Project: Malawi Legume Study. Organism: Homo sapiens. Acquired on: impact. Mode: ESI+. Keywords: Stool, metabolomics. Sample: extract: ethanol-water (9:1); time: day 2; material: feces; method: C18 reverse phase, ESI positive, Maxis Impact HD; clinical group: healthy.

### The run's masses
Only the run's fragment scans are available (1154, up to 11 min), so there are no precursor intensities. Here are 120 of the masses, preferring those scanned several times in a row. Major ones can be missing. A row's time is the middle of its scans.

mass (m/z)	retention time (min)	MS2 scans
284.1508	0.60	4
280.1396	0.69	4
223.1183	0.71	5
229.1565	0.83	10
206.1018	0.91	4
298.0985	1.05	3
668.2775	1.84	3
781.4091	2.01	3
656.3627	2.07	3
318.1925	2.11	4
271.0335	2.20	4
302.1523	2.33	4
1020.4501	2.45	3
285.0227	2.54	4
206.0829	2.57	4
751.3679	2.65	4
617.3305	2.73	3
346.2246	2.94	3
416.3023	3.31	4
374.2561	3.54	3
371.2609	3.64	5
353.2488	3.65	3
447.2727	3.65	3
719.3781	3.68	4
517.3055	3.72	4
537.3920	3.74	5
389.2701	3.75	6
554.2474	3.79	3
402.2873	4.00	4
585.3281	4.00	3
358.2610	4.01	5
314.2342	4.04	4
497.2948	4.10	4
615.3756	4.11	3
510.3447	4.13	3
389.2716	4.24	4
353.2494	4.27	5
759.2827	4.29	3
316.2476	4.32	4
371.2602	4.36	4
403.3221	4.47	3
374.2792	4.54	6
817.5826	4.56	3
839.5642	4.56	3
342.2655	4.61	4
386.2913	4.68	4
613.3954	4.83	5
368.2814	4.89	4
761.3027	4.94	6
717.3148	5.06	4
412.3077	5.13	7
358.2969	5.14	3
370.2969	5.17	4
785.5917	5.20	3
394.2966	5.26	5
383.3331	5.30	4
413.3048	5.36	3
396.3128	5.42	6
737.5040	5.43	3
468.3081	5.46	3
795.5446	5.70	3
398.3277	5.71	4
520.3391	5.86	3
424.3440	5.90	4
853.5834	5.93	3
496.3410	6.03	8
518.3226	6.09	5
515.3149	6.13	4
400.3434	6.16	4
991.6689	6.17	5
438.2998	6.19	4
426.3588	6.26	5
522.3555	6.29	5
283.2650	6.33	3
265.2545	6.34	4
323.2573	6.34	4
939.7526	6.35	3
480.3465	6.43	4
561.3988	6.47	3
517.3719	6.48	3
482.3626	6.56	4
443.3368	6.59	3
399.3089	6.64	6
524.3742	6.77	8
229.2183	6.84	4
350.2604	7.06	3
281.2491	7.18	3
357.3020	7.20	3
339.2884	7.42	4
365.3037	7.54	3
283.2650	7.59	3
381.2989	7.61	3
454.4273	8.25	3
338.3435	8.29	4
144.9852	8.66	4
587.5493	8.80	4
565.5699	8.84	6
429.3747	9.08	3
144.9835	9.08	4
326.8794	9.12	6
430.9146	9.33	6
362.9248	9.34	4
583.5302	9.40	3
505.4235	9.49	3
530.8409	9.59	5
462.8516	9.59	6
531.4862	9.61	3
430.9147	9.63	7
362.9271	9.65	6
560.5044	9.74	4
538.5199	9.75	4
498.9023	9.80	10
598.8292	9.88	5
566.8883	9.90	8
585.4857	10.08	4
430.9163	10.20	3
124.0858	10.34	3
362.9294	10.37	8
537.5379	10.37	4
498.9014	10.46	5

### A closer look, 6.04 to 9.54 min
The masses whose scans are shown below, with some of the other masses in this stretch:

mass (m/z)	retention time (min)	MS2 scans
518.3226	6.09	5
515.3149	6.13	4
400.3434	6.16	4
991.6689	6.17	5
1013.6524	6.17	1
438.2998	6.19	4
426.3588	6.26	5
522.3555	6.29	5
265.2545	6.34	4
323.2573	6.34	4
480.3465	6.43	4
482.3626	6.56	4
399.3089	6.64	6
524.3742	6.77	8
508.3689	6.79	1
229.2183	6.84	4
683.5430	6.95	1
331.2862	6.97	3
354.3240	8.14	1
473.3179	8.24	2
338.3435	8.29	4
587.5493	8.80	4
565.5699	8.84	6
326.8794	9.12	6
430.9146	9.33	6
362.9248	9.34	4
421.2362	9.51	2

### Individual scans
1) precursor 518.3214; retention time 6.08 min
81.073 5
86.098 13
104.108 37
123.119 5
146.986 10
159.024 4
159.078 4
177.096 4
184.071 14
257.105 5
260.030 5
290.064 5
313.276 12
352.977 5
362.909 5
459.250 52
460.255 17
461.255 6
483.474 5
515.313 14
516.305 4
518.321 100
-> Fragment formulas: 459.250 C21H41NaO7P+, 313.276 C19H37O3+, 104.108 C5H14NO+. Likely the lipid LPC 16:0 (C24H50NO7P, [M+Na]+). Confidence 0.88.

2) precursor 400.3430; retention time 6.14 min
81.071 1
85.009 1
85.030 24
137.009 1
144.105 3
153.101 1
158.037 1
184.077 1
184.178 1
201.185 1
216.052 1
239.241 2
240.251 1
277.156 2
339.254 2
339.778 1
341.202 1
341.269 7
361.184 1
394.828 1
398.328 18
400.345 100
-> Peaks explained: 341.269 C20H37O4+, 201.185 C12H25O2+, 85.030 C4H5O2+. Composition C23H46NO4+; not identified further. Confidence 0.99.

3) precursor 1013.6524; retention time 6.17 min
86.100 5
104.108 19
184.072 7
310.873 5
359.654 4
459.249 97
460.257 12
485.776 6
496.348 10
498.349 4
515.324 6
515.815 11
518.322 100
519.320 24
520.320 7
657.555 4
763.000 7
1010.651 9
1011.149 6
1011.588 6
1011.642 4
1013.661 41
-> Elutes with scan 1, and the two masses fit one molecule, C24H50NO7P, as [M+Na]+ there and [2M+Na]+ here. So this ion is probably C48H100N2NaO14P2+.

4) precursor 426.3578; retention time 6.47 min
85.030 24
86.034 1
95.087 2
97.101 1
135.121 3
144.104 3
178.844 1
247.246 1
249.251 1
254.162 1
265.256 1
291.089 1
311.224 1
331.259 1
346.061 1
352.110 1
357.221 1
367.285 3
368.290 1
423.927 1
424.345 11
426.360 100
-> Assigned ions: 367.285 C22H39O4+, 311.224 C18H31O4+, 85.030 C4H5O2+. Composition C25H48NO4+; not identified further. Confidence 1.00.

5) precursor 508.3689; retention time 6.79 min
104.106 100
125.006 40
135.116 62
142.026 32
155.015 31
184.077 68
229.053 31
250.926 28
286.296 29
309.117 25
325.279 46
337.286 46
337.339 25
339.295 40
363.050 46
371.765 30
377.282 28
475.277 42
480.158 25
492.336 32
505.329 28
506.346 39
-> Fragments with one fitting formula: 135.116 C10H15+, 104.106 C5H14NO+. Commonly read as 104.106 (choline), though other structures fit.

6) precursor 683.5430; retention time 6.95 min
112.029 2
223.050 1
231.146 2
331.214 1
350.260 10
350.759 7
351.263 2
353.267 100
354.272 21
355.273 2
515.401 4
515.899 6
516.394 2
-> Composition C38H76NaO8+; not identified further. Confidence 0.99.

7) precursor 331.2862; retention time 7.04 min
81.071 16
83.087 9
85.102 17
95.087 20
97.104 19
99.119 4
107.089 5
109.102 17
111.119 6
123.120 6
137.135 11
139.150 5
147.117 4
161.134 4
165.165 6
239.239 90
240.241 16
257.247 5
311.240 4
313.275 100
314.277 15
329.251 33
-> Fragment formulas: 313.275 C19H37O3+, 239.239 C16H31O+, 95.087 C7H11+. A weak lead: MG 16:0, C19H38O4, [M+H]+. Confidence 0.65.

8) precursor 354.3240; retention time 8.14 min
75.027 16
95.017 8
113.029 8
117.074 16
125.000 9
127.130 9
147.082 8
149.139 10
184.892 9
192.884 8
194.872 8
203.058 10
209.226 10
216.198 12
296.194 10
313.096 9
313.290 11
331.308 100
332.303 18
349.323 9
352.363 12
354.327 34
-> Fragments with one fitting formula: 149.139 C5H17N4O+.

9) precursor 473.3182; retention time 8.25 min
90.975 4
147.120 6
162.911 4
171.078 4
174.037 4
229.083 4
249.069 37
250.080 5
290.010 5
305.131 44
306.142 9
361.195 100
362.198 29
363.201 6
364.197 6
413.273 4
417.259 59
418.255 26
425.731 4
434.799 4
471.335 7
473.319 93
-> Tentative composition C29H46O3P+. A better scan would help confirm this.

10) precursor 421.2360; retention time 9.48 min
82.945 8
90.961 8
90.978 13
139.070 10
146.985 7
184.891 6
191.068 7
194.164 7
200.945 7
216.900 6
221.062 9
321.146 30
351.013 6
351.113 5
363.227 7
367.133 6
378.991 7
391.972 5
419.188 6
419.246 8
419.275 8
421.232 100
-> Tentative composition C18H39NaO7P+. A better scan would help confirm this.

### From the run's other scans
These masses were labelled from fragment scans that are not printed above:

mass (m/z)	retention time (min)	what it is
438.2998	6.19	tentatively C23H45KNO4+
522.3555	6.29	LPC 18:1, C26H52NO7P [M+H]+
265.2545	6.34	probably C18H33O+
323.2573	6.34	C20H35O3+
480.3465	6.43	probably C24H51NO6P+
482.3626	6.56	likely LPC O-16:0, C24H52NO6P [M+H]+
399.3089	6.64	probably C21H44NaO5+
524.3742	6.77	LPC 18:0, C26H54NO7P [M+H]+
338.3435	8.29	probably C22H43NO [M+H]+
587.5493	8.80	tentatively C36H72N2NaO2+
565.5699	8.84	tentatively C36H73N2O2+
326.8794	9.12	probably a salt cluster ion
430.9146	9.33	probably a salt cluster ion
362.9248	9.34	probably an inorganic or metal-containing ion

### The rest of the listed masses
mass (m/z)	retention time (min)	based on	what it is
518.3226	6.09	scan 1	likely LPC 16:0, C24H50NO7P [M+Na]+
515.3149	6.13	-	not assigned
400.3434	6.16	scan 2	C23H46NO4+
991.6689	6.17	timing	probably [2M+H]+ of the molecule that gives 518.3226 (likely LPC 16:0)
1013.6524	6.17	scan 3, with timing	probably [2M+Na]+ of the molecule that gives 518.3226 (likely LPC 16:0)
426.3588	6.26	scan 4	C25H48NO4+
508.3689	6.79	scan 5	not assigned
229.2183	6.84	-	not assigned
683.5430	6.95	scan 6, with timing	probably [2M+Na]+ of the molecule that gives 331.2862 (tentatively MG 16:0)
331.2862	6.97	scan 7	tentatively MG 16:0, C19H38O4 [M+H]+
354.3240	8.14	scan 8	not assigned
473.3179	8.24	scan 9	tentatively C29H46O3P+
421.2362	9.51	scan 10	tentatively C18H39NaO7P+

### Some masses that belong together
- At 6.09 min, 3 masses probably come from one molecule, likely LPC 16:0 (C24H50NO7P): 518.3226 [M+Na]+, 991.6689 [2M+H]+ and 1013.6524 [2M+Na]+.
- At 6.97 min, 2 masses probably come from one molecule, tentatively MG 16:0 (C19H38O4): 331.2862 [M+H]+ and 683.5430 [2M+Na]+.